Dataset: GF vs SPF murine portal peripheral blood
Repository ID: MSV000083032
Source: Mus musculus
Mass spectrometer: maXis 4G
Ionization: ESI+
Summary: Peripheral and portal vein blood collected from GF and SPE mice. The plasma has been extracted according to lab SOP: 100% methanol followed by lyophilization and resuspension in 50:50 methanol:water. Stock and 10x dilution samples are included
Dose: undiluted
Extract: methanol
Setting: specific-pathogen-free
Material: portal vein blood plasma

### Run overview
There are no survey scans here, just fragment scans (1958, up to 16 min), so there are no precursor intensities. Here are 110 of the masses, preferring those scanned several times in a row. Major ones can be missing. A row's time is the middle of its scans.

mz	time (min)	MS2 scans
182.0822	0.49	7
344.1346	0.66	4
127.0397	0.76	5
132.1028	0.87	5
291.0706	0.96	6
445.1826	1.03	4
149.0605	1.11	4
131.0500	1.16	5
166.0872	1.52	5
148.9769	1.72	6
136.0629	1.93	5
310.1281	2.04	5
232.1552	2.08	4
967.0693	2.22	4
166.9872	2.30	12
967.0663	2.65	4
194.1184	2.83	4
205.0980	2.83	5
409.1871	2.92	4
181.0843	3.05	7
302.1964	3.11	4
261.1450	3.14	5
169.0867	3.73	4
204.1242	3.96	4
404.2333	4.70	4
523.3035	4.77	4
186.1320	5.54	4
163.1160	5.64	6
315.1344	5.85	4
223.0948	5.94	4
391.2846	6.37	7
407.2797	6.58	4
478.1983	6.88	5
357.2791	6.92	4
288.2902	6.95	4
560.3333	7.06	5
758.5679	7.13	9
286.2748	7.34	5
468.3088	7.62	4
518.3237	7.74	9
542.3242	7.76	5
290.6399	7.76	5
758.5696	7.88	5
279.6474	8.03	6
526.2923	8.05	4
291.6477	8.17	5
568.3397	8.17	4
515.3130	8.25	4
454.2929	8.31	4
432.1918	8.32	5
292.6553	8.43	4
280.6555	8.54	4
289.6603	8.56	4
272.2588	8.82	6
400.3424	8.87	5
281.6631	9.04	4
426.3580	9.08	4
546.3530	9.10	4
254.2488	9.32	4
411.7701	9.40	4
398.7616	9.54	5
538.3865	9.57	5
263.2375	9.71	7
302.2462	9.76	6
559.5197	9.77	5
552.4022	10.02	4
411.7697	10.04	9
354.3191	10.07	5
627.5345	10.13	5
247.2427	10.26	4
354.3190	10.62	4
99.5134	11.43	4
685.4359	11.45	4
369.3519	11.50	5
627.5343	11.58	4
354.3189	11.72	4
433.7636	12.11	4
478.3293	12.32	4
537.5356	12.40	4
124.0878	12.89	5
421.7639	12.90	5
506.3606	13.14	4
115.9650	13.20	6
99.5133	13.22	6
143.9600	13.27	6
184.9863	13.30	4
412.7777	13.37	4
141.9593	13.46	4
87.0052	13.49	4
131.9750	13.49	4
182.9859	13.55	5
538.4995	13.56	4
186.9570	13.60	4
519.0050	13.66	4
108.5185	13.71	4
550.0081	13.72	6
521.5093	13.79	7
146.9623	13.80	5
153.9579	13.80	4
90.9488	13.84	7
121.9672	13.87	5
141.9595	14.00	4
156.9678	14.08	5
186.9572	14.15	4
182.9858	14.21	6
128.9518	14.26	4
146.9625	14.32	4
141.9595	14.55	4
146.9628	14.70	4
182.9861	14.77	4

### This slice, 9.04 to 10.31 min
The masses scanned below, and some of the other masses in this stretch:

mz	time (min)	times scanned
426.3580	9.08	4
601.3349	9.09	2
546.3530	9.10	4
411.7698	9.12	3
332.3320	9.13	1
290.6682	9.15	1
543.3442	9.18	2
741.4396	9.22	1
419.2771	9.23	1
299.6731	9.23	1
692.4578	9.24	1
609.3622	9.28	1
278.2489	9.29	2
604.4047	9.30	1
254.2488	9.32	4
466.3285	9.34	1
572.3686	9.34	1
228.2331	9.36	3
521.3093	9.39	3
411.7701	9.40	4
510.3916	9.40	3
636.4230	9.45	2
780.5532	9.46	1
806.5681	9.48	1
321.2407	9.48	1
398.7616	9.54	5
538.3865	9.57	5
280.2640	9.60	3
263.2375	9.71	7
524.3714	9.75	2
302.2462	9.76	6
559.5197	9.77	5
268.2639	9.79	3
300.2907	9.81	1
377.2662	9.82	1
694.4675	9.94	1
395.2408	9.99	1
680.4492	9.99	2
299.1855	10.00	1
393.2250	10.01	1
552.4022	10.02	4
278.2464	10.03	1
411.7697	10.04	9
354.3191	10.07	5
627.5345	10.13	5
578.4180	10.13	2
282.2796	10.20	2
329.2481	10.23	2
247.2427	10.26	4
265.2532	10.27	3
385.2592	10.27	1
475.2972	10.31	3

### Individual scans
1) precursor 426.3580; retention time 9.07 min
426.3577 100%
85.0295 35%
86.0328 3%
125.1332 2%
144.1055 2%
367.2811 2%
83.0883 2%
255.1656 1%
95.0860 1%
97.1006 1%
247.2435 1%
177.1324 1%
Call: The ion is C25H48NO4+. Confidence 0.99. Class: Fatty Acyls.
Peaks:
- 426.3577: C25H48NO4+ (precursor)
- 125.1332: C9H17+
- 85.0295: C4H5O2+

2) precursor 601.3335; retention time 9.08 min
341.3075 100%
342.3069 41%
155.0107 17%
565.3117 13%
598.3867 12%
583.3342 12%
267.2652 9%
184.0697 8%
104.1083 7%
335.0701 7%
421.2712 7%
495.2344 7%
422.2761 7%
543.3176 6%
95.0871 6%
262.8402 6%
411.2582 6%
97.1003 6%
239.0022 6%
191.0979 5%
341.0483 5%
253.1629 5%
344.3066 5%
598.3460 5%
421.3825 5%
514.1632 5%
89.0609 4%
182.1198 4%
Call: A weak lead: LPI 18:0, C27H53O12P, [M+H]+. This scan alone may not settle the call. Confidence 0.69.
Peaks:
- 341.3075: C21H41O3+
- 155.0107: C3H8O5P+
- 95.0871: C7H11+
- 89.0609: C4H9O2+

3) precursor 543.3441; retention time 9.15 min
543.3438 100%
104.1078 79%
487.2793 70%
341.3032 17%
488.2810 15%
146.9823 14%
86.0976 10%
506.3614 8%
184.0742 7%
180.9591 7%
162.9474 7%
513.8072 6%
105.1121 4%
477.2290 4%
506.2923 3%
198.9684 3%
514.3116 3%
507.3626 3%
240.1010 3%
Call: Fragments with one fitting formula: 104.1078 C5H14NO+, 86.0976 C5H12N+. Possible markers: 104.1078 (choline).

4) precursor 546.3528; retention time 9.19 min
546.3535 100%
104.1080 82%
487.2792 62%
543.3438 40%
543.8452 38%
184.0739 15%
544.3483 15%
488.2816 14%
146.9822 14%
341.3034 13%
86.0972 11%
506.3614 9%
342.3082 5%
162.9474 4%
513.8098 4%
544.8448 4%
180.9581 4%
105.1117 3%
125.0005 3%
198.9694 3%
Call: A weak lead: LPC 18:0, C26H54NO7P, [M+Na]+.

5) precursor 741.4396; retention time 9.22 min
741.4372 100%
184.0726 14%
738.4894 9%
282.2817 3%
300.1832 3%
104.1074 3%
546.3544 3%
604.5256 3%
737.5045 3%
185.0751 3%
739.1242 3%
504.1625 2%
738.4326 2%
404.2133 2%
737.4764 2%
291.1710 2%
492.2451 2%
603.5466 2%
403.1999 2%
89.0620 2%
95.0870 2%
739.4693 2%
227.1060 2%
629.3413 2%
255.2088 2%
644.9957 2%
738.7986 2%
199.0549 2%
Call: Fragments with one fitting formula: 104.1074 C5H14NO+, 95.0870 C7H11+. Possible markers: 104.1074 (choline).

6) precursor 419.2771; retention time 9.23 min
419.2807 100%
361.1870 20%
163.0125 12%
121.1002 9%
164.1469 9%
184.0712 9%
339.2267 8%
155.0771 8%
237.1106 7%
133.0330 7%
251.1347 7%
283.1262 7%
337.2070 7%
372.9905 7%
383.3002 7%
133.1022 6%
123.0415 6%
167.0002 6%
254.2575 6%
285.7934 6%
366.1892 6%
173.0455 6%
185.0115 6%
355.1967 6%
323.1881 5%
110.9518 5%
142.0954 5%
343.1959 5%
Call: Fragments with one fitting formula: 133.1022 C10H13+.

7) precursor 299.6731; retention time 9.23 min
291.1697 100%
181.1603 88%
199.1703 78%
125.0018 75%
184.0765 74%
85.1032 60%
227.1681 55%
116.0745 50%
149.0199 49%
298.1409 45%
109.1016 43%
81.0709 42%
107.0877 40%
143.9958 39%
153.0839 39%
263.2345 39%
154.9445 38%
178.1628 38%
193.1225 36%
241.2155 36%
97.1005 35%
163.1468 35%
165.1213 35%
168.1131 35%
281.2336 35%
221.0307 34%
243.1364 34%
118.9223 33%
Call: Fragments with one fitting formula: 81.0709 C6H9+.

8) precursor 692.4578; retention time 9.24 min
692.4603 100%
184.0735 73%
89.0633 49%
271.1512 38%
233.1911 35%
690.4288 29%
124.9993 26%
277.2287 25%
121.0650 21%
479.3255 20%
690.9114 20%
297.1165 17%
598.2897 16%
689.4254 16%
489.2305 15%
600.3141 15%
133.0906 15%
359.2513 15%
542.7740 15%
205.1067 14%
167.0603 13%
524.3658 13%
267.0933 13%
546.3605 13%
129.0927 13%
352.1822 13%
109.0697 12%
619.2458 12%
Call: Fragments with one fitting formula: 129.0927 C7H13O2+.

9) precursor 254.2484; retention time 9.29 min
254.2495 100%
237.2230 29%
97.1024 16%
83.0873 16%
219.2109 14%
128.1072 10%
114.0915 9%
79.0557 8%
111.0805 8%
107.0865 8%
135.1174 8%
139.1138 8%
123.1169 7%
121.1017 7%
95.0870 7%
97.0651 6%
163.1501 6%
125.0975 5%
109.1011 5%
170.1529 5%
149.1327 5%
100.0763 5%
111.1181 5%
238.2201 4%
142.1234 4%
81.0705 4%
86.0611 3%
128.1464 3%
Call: C16H32NO+; most likely C16H31NO as [M+H]+. No structure assigned. Confidence 0.78.
Peaks:
- 254.2495: C16H32NO+ (precursor)
- 237.2230: C16H29O+
- 219.2109: C16H27+
- 142.1234: C8H16NO+
- 135.1174: C10H15+
- 128.1072: C7H14NO+
- 125.0975: C8H13O+
- 123.1169: C9H15+
- 121.1017: C9H13+
- 114.0915: C6H12NO+
- 111.1181: C8H15+
- 111.0805: C7H11O+
- 109.1011: C8H13+
- 107.0865: C8H11+
- 100.0763: C5H10NO+
- 97.1024: C7H13+
- 97.0651: C6H9O+
- 95.0870: C7H11+
- 86.0611: C4H8NO+
- 81.0705: C6H9+
- 79.0557: C6H7+

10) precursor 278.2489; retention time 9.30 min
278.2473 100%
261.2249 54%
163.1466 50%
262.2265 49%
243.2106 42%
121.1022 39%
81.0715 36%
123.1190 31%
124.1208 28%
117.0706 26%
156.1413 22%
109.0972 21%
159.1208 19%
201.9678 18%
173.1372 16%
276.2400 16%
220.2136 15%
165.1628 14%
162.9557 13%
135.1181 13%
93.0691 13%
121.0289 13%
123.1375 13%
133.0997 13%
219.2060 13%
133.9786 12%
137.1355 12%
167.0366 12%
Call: Precursor loses NH3 to 261.2249. Fragments with one fitting formula: 135.1181 C10H15+, 121.1022 C9H13+.

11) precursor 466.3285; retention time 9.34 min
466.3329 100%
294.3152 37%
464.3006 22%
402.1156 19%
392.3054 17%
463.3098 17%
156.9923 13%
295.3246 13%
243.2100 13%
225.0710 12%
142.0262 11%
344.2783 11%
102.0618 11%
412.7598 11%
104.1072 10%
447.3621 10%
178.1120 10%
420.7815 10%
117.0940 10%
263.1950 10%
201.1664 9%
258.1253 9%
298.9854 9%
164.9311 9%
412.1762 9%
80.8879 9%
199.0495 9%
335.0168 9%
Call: Ion formula probably C23H49NO6P+. This scan alone may not settle the call.

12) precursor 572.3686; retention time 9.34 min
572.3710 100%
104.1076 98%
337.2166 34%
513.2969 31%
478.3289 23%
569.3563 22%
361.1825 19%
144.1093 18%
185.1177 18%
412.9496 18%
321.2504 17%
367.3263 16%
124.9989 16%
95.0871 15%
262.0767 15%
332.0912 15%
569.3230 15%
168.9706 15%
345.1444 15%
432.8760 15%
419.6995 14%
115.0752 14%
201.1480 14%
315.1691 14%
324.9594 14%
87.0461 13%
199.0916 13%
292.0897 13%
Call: Ion formula probably C28H56NNaO7P+.

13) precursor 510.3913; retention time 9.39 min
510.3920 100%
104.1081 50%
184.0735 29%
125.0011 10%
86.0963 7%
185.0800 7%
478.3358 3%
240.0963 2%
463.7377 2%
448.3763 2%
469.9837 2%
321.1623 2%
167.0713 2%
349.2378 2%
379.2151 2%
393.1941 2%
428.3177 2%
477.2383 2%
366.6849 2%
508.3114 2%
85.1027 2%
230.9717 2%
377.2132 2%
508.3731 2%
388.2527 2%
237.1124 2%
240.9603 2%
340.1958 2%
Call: Probably LPC O-18:0, C26H56NO6P, as [M+H]+. Confidence 0.71.
Peaks:
- 510.3920: C26H57NO6P+ (precursor)
- 428.3177: C20H47NO6P+
- 184.0735: C5H15NO4P+
- 167.0713: C9H11O3+
- 125.0011: C2H6O4P+
- 104.1081: C5H14NO+
- 86.0963: C5H12N+

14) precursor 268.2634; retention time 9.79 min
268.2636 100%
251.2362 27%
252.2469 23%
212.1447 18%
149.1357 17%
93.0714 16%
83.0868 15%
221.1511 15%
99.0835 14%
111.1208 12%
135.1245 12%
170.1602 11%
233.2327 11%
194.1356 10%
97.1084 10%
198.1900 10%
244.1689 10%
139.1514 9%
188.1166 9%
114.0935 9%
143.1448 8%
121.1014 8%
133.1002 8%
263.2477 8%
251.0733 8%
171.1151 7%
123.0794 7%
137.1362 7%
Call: The ion is C17H34NO+.

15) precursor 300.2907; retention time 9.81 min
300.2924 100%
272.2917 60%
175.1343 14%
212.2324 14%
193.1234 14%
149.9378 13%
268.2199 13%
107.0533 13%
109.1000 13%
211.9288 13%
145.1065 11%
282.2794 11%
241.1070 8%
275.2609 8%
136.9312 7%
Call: Ion formula probably C18H38NO2+.

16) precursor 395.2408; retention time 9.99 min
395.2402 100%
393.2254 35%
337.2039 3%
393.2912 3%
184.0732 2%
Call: Ion formula probably C20H36NaO6+.

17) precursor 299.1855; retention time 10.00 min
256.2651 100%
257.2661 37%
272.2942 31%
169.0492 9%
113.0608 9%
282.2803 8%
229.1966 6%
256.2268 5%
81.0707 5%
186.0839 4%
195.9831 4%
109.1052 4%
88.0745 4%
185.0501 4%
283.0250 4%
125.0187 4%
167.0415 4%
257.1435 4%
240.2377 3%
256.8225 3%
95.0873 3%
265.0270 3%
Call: Ion formula probably C16H27O5+. Some main peaks are unassigned, so the spectrum may be mixed.

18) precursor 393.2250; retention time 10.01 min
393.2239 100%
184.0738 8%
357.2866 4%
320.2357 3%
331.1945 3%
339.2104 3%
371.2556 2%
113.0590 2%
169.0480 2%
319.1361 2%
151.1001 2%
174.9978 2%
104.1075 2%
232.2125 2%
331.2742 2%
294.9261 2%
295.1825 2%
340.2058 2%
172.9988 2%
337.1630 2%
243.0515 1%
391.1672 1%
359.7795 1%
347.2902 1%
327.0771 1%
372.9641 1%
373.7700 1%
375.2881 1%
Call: Precursor loses C4H8 to 337.1630. Fragments with one fitting formula: 104.1075 C5H14NO+. Possible markers: 104.1075 (choline).

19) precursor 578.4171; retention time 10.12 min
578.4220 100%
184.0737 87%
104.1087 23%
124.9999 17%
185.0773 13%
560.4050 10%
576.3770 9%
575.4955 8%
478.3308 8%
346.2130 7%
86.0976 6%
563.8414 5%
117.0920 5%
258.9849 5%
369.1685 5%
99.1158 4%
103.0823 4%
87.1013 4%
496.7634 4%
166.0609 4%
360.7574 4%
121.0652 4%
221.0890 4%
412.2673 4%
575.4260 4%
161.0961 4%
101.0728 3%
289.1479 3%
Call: Level 3: LPC 22:1 | C30H60NO7P | [M+H]+.
Peaks:
- 578.4220: C30H61NO7P+ (precursor)
- 478.3308: C24H49NO6P+
- 184.0737: C5H15NO4P+
- 124.9999: C2H6O4P+
- 121.0652: C8H9O+
- 117.0920: C6H13O2+
- 86.0976: C5H12N+

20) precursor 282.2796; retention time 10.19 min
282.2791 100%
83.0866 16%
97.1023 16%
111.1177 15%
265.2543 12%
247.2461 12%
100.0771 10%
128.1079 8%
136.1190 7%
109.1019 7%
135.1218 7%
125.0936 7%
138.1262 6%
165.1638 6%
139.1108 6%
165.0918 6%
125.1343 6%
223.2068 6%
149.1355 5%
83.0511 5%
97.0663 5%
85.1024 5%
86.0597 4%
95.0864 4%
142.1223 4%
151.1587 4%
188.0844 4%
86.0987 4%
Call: A weak lead: FA 18:1 amide, C18H35NO, [M+H]+.

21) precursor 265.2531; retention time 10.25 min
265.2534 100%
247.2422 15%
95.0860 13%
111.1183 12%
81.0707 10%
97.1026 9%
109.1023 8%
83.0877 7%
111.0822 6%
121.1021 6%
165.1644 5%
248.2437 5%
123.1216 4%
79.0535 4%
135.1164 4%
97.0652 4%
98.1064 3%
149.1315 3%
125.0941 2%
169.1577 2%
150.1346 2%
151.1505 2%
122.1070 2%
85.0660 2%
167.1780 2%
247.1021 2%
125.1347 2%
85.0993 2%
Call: Elutes with scan 20, and the two masses fit one molecule, C18H35NO, as [M+H]+ there and [M+H-NH3]+ here. So this ion is probably C18H33O+.
Peaks:
- 265.2534: C18H33O+ (precursor)
- 247.2422: C18H31+
- 165.1644: C12H21+
- 121.1021: C9H13+
- 111.1183: C8H15+
- 111.0822: C7H11O+
- 109.1023: C8H13+
- 97.1026: C7H13+
- 97.0652: C6H9O+
- 95.0860: C7H11+
- 85.0660: C5H9O+
- 81.0707: C6H9+

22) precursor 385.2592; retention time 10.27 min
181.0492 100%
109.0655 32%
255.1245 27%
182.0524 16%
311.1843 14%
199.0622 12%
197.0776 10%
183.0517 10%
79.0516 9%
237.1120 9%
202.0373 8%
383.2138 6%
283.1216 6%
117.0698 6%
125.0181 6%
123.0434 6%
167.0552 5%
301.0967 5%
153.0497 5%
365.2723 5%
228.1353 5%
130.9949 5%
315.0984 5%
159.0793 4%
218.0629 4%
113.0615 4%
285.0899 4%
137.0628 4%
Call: C21H37O6+; most likely C21H36O6 as [M+H]+. No structure assigned.

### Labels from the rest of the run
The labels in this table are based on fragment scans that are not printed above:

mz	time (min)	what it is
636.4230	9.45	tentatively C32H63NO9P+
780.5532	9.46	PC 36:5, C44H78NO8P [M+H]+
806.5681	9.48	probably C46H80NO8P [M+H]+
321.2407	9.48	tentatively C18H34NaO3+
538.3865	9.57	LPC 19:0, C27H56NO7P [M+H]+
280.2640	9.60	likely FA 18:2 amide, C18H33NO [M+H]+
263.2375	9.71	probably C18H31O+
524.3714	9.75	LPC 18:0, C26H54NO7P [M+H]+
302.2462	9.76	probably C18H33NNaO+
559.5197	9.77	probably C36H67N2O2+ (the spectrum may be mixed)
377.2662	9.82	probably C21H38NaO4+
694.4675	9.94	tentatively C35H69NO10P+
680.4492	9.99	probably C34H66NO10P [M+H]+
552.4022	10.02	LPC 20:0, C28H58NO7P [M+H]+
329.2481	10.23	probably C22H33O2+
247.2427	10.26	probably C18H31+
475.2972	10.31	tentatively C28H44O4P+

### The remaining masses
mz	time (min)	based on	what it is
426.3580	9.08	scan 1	C25H48NO4+
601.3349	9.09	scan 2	tentatively LPI 18:0, C27H53O12P [M+H]+
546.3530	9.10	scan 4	tentatively LPC 18:0, C26H54NO7P [M+Na]+
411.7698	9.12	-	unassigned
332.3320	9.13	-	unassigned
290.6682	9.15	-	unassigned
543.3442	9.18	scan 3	unassigned
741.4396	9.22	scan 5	unassigned
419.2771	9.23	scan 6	unassigned
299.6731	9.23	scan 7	unassigned
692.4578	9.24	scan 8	unassigned
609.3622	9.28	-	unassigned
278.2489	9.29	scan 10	unassigned
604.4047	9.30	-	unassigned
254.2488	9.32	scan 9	probably C16H31NO [M+H]+
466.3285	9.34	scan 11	tentatively C23H49NO6P+
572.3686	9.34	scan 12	tentatively C28H56NNaO7P+
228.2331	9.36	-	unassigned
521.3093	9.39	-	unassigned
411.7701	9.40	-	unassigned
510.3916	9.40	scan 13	likely LPC O-18:0, C26H56NO6P [M+H]+
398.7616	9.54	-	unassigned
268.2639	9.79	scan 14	probably C17H34NO+
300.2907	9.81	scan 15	tentatively C18H38NO2+
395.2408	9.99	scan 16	tentatively C20H36NaO6+
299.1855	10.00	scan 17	tentatively C16H27O5+ (the spectrum may be mixed)
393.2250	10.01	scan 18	unassigned
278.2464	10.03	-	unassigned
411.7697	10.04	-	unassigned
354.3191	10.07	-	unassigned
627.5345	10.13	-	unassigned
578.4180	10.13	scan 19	LPC 22:1, C30H60NO7P [M+H]+
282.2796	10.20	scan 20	tentatively FA 18:1 amide, C18H35NO [M+H]+, usually a lab contaminant
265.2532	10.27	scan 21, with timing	probably [M+H-NH3]+ of the molecule that gives 282.2796 (tentatively FA 18:1 amide), usually a lab contaminant
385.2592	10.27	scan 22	probably C21H36O6 [M+H]+

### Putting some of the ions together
- At 10.20 min, 2 masses probably come from one molecule, tentatively FA 18:1 amide (C18H35NO), usually a lab contaminant: 282.2796 [M+H]+ and 265.2532 [M+H-NH3]+.